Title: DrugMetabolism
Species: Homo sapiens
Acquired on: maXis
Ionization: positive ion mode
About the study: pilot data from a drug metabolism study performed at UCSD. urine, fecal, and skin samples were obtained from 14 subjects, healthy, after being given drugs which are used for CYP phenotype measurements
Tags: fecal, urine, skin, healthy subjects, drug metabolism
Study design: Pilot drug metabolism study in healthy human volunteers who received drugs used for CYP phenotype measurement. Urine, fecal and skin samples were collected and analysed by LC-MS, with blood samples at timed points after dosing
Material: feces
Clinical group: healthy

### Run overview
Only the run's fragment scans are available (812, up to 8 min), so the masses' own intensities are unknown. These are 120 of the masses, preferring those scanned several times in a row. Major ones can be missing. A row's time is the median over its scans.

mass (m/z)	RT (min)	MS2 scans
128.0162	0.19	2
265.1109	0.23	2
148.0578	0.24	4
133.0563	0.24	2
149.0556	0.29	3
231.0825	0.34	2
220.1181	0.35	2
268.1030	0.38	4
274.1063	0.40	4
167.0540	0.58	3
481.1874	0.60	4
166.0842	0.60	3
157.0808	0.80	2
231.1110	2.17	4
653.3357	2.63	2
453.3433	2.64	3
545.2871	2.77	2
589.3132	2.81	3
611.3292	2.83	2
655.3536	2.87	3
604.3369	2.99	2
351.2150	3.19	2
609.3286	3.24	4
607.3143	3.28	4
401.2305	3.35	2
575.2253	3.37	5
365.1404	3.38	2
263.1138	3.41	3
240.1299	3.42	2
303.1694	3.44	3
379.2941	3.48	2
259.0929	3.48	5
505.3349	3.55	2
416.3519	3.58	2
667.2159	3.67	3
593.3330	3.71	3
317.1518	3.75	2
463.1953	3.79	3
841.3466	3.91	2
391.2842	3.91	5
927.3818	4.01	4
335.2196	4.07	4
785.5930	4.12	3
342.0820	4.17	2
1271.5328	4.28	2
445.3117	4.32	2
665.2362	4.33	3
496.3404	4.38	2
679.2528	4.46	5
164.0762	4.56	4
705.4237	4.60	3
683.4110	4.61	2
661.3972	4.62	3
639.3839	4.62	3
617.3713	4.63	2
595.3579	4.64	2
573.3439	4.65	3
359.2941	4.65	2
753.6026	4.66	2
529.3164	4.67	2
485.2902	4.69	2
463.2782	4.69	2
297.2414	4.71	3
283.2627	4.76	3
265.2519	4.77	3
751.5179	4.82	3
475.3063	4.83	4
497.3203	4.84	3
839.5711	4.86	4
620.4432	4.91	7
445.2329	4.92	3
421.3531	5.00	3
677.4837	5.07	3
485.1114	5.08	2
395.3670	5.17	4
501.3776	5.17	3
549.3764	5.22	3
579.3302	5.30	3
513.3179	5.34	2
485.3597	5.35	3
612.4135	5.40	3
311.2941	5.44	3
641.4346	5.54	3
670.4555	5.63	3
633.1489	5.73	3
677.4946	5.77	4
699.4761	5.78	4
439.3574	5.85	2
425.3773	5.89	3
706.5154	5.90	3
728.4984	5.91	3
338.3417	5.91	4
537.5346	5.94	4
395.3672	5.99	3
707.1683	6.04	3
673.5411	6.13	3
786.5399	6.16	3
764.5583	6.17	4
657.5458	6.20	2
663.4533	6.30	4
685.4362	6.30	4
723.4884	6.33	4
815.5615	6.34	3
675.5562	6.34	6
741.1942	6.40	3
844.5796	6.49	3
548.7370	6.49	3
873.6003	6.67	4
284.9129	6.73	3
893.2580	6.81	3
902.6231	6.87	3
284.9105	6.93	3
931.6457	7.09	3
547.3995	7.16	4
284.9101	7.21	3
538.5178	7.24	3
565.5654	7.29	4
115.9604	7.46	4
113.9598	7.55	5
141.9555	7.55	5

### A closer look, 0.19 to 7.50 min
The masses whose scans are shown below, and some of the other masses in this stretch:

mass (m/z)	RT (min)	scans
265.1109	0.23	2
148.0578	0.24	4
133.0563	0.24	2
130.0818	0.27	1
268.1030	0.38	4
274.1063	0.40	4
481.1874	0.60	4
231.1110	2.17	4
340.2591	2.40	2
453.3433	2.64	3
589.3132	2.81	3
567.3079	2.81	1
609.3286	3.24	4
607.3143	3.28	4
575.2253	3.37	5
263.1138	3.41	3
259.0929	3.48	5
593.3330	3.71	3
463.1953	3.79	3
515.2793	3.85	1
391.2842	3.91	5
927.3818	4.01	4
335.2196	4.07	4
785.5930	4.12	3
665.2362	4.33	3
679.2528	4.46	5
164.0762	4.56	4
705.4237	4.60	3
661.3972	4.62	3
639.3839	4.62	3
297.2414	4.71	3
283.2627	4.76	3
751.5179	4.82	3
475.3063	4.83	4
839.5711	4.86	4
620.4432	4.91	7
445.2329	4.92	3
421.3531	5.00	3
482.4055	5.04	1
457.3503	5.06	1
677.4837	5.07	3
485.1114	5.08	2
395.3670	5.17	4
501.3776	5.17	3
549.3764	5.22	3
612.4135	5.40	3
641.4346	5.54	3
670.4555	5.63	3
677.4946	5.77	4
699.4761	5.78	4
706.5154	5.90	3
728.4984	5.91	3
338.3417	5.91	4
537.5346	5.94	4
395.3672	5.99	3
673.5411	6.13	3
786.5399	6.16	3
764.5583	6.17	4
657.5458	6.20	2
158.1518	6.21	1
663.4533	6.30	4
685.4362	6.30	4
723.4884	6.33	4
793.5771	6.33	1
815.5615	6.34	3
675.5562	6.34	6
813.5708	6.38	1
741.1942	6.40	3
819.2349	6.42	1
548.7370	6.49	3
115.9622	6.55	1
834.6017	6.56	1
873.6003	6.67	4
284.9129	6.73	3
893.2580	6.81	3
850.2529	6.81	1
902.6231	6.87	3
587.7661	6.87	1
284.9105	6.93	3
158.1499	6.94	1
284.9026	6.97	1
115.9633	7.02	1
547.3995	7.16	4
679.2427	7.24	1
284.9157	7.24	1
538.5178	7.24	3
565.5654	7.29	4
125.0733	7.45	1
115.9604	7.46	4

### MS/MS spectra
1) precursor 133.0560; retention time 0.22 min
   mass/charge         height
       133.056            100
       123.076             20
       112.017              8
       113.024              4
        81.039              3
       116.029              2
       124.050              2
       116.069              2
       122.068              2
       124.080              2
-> Losses from the precursor: NH3 to 116.029.

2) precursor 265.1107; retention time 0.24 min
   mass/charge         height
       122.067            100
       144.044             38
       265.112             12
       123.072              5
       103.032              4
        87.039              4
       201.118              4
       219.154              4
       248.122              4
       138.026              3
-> Ion formula probably C12H17N4OS+. Some main peaks are unassigned, so the spectrum may be mixed.

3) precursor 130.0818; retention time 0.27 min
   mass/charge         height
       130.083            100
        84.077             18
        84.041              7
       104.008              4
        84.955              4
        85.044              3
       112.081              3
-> Losses from the precursor: CH2O2 to 84.077, C2H6O to 84.041.

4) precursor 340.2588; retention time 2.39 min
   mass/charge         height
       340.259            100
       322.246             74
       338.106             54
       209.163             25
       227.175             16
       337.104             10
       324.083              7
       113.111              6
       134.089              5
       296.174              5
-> Losses from the precursor: H2O to 322.246.

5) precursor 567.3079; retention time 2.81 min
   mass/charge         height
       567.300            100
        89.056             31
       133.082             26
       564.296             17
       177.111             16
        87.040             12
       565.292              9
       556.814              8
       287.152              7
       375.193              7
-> Unassigned.

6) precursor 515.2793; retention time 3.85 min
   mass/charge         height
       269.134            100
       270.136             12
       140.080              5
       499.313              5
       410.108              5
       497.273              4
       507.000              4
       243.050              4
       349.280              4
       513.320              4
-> [2M+Na]+ of C12H22O5; best candidate, uncertain: dibutyl (s)-malate, CCCCOC(=O)CC(O)C(=O)OCCCC. Another ion of the same compound would help confirm this.
Annotated peaks: 497.273 = C24H42NaO9+ loss of H2O; 243.050 = C10H11O7+

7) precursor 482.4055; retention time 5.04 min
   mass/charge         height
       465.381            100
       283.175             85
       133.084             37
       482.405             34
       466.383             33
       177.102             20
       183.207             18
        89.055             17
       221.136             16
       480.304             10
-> Likely formula C25H52O7 ([M+NH4]+, ion C25H56NO7+). Likely class: Organooxygen compounds. A better scan would help confirm this.
Annotated peaks: 482.405 = precursor; 465.381 = C25H53O7+ loss of NH3; 283.175 = C12H27O7+ loss of C13H29N
Candidates for C25H52O7 [M+NH4]+, with the chance of each: CCCCCCCCCCCCCOCCOCCOCCOCCOCCOCCO (0.27); CC(C)CCCCCCCCCCOCCOCCOCCOCCOCCOCCO (0.12); other (0.61)

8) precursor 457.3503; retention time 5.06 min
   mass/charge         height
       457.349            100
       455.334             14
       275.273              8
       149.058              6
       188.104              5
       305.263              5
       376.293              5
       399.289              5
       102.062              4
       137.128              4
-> Ion formula probably C24H50NaO6+. Another ion of the same compound would help confirm this.

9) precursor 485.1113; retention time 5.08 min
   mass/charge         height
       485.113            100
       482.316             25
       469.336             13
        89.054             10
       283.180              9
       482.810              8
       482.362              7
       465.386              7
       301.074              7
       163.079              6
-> Ion formula probably C23H21F3N2NaO3S+. Another ion of the same compound would help confirm this.

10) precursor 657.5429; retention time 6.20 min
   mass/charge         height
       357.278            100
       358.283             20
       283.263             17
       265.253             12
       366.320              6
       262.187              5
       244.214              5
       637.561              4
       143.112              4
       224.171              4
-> Likely formula C42H72O5 ([M+H]+, ion C42H73O5+). Likely class: Steroids and steroid derivatives.
Annotated peaks: 357.278 = C24H37O2+; 283.263 = C18H35O2+; 265.253 = C18H33O+
Candidates for C42H72O5 [M+H]+, with the chance of each: CCCCCCCCC=CCCCCCCCC(=O)OC1CCC2(C)C(CCC3C2CC(O)C2(C)C(C(C)CCC(=O)O)CCC32)C1 (0.28); CCCCCCCCC=CCCCCCCCC(=O)OC1CCC2(C)C(C1)CC(O)C1C2CCC2(C)C(C(C)CCC(=O)O)CCC12 (in silico) (0.11); other (0.61)

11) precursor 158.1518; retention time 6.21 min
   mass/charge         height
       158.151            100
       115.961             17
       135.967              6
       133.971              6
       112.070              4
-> Likely inorganic or metal-containing ion. A better scan would help confirm this.

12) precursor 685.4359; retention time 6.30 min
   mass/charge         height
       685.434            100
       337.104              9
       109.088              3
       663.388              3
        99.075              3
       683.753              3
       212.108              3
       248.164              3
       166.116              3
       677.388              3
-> Ion formula C42H63NaO4P+; adduct and structure open. Another ion of the same compound would help confirm this.

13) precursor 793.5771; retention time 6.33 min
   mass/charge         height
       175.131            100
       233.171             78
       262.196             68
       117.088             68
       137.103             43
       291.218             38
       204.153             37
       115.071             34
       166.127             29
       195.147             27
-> Ion formula probably C44H83NaO8P+. Another ion of the same compound would help confirm this. Some main peaks are unassigned, so the spectrum may be mixed.

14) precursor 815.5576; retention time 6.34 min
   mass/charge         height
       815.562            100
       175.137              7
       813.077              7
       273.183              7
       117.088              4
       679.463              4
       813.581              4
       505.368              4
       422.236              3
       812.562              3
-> Ion formula probably C46H81NaO8P+. Another ion of the same compound would help confirm this.

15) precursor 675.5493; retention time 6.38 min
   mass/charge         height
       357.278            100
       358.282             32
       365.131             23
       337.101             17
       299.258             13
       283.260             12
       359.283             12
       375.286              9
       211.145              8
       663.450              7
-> Ion formula probably C42H75O6+. A better scan would help confirm this.
Annotated peaks: 375.286 = C24H39O3+; 357.278 = C24H37O2+; 299.258 = C18H35O3+; 283.260 = C18H35O2+

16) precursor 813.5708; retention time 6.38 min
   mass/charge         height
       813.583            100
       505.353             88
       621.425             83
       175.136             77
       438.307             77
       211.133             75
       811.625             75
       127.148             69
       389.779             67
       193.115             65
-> Ion formula probably C47H83NaO7P+. Another ion of the same compound would help confirm this.

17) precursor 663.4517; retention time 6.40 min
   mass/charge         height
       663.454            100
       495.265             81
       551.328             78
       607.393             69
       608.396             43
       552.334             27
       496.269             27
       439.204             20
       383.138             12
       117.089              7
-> Putatively Tris(2,4-di-tert-butylphenyl)phosphate (C42H63O4P, [M+H]+): CC(C)(C)c1ccc(OP(=O)(Oc2ccc(C(C)(C)C)cc2C(C)(C)C)Oc2ccc(C(C)(C)C)cc2C(C)(C)C)c(C(C)(C)C)c1. Compound class: Organic acids and derivatives / Organic phosphoric acids and derivatives.
Annotated peaks: 663.454 = precursor; 607.393 = C38H56O4P+ loss of C4H8; 551.328 = C34H48O4P+ loss of C8H16; 495.265 = C30H40O4P+ loss of C12H24; 439.204 = C26H32O4P+; 383.138 = C22H24O4P+

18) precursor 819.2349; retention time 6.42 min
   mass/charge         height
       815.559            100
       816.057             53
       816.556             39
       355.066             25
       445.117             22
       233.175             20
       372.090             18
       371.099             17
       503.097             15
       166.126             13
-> Likely siloxane background ion. A better scan would help confirm this.

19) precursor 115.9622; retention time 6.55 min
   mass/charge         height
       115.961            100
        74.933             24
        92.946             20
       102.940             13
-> Likely inorganic or metal-containing ion. A better scan would help confirm this.

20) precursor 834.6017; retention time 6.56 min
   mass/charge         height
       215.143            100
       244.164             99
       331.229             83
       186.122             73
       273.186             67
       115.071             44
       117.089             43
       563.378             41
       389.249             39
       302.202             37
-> Tentatively the lipid PC 40:6 (C48H84NO8P, [M+H]+). A better scan would help confirm this.
Annotated peaks: 273.186 = C18H25O2+; 215.143 = C15H19O+

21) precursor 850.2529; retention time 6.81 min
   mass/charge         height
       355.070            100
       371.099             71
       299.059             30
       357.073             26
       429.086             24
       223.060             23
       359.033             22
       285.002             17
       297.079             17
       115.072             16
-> Likely siloxane background ion. A better scan would help confirm this.

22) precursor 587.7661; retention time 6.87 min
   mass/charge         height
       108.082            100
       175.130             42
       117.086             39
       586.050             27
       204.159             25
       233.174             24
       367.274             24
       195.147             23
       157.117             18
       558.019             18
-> Fragments with one fitting formula: 108.082 C7H10N+.

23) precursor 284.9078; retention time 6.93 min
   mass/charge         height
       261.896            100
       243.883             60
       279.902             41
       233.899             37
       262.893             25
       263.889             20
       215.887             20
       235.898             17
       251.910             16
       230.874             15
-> Likely inorganic or metal-containing ion.

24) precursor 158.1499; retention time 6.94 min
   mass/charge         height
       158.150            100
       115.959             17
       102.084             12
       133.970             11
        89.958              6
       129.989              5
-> Likely inorganic or metal-containing ion. A better scan would help confirm this.

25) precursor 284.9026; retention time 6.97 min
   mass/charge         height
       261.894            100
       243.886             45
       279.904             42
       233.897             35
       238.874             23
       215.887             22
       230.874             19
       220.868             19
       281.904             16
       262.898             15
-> Likely inorganic or metal-containing ion.

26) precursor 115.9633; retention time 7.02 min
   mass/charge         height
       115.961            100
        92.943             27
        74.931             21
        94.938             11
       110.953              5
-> Likely inorganic or metal-containing ion. A better scan would help confirm this.

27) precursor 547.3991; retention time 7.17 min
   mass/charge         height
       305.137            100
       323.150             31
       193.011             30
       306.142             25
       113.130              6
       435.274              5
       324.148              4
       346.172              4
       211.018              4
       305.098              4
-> Likely formula C33H54O6 ([M+H]+, ion C33H55O6+). Likely class: Benzene and substituted derivatives.
Annotated peaks: 435.274 = C25H39O6+ loss of C8H16; 323.150 = C17H23O6+; 305.137 = C17H21O5+; 193.011 = C9H5O5+

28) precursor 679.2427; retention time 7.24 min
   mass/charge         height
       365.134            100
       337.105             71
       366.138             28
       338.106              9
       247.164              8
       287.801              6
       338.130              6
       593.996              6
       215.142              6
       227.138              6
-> Ion formula probably C35H35N8O5S+.
Annotated peaks: 215.142 = C15H19O+
Candidates for C35H34N8O5S [M+H]+, with the chance of each: [C-]#[N+]C(=Cc1cc2c(s1)-c1ccc(N(C)CCOC(=O)NCc3ccc(COc4nc(N)nc5nc[nH]c45)cc3)cc1C2(C)C)C(=O)OC (0.32); COC(=O)C(C#N)=Cc1cc2c(s1)-c1ccc(N(C)CCOC(=O)NCc3ccc(COc4nc(N)nc5nc[nH]c45)cc3)cc1C2(C)C (0.06); other (0.62)

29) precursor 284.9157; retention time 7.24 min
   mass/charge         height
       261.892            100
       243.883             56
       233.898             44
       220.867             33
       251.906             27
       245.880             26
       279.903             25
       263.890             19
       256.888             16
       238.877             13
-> Likely inorganic or metal-containing ion. A better scan would help confirm this.

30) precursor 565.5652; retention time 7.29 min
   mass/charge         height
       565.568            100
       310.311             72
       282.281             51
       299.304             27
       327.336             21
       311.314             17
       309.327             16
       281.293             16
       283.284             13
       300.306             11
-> [M+H]+ of C36H72N2O2; probably N-[2-(hexadecanoylamino)ethyl]octadecanamide, CCCCCCCCCCCCCCCCCC(=O)NCCNC(=O)CCCCCCCCCCCCCCC or a near isomer.
Annotated peaks: 565.568 = precursor; 327.336 = C20H43N2O+; 310.311 = C20H40NO+; 309.327 = C20H41N2+; 299.304 = C18H39N2O+; 281.293 = C18H37N2+

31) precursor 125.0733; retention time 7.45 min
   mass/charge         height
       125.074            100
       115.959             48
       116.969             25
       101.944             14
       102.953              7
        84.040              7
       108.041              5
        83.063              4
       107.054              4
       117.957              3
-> Likely inorganic or metal-containing ion. A better scan would help confirm this.

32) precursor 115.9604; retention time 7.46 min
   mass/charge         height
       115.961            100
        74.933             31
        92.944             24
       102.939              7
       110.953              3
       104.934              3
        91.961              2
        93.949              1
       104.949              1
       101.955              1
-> Likely inorganic or metal-containing ion.

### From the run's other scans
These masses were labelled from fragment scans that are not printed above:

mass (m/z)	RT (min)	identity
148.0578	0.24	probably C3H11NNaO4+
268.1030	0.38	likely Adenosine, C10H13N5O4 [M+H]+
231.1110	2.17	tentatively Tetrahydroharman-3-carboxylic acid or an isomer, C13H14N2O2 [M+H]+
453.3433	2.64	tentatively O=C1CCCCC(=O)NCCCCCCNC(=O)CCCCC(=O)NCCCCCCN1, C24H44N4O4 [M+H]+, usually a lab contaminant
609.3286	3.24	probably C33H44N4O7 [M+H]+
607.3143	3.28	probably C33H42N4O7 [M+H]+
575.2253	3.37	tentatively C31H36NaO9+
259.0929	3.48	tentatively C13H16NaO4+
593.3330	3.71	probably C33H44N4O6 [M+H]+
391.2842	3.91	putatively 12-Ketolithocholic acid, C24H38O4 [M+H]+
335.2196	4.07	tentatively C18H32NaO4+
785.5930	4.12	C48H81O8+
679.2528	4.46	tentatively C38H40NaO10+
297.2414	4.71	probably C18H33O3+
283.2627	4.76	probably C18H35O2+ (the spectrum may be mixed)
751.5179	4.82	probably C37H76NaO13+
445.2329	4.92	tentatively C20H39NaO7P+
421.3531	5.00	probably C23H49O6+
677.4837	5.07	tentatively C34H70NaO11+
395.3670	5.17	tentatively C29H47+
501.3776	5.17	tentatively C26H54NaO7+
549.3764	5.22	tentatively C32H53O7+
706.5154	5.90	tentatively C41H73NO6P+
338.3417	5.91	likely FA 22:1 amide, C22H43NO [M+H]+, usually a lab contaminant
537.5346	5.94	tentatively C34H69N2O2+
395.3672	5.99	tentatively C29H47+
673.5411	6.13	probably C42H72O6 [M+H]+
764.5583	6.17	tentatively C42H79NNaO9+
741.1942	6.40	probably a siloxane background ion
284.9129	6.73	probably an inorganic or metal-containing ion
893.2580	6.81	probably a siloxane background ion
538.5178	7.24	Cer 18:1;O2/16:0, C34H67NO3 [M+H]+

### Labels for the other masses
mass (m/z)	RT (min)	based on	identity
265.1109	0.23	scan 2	tentatively C12H17N4OS+ (the spectrum may be mixed)
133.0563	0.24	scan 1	not assigned
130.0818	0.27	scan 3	not assigned
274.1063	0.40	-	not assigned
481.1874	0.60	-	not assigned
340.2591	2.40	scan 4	not assigned
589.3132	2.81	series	probably a PEG-type polymer or detergent, in a series with steps of C2H4O
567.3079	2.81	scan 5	not assigned
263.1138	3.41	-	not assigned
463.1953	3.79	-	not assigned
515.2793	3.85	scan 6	tentatively dibutyl (s)-malate, C12H22O5 [2M+Na]+, usually a lab contaminant
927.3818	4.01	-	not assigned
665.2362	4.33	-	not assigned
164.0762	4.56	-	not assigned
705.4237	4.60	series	probably a PEG-type polymer or detergent, in a series with steps of C2H4O
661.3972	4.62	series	probably a PEG-type polymer or detergent, in a series with steps of C2H4O
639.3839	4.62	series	probably a PEG-type polymer or detergent, in a series with steps of C2H4O
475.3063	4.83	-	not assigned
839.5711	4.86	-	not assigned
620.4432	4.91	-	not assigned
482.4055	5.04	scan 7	probably C25H52O7 [M+NH4]+
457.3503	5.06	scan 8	tentatively C24H50NaO6+
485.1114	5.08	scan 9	tentatively C23H21F3N2NaO3S+
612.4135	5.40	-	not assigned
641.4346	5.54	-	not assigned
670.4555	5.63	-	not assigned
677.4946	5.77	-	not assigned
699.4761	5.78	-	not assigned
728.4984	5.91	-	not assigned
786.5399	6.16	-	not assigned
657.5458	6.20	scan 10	probably C42H72O5 [M+H]+
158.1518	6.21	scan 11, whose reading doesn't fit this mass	not assigned
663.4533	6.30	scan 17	putatively Tris(2,4-di-tert-butylphenyl)phosphate, C42H63O4P [M+H]+, usually a lab contaminant
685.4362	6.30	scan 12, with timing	probably [M+Na]+ of the molecule that gives 663.4533 (putatively Tris(2,4-di-tert-butylphenyl)phosphate), usually a lab contaminant
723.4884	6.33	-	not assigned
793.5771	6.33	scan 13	tentatively C44H83NaO8P+ (the spectrum may be mixed)
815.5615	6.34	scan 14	tentatively C46H81NaO8P+
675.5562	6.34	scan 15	tentatively C42H75O6+
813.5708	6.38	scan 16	tentatively C47H83NaO7P+
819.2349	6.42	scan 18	probably a siloxane background ion
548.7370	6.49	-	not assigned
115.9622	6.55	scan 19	probably an inorganic or metal-containing ion
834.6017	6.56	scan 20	tentatively PC 40:6, C48H84NO8P [M+H]+
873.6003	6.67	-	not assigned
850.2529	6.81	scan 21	probably a siloxane background ion
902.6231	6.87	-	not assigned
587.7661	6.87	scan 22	not assigned
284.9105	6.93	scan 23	probably an inorganic or metal-containing ion
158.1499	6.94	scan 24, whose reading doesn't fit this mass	not assigned
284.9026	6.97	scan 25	probably an inorganic or metal-containing ion
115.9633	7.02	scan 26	probably an inorganic or metal-containing ion
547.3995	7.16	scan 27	probably C33H54O6 [M+H]+
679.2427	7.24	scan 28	tentatively C35H35N8O5S+
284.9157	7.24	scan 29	probably an inorganic or metal-containing ion
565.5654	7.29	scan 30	likely N-[2-(hexadecanoylamino)ethyl]octadecanamide or an isomer, C36H72N2O2 [M+H]+, usually a lab contaminant
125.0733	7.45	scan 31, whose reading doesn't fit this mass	not assigned
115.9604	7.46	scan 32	probably an inorganic or metal-containing ion

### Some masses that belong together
- At 6.30 min, 2 masses probably come from one molecule, putatively Tris(2,4-di-tert-butylphenyl)phosphate (C42H63O4P), usually a lab contaminant: 663.4533 [M+H]+ and 685.4362 [M+Na]+.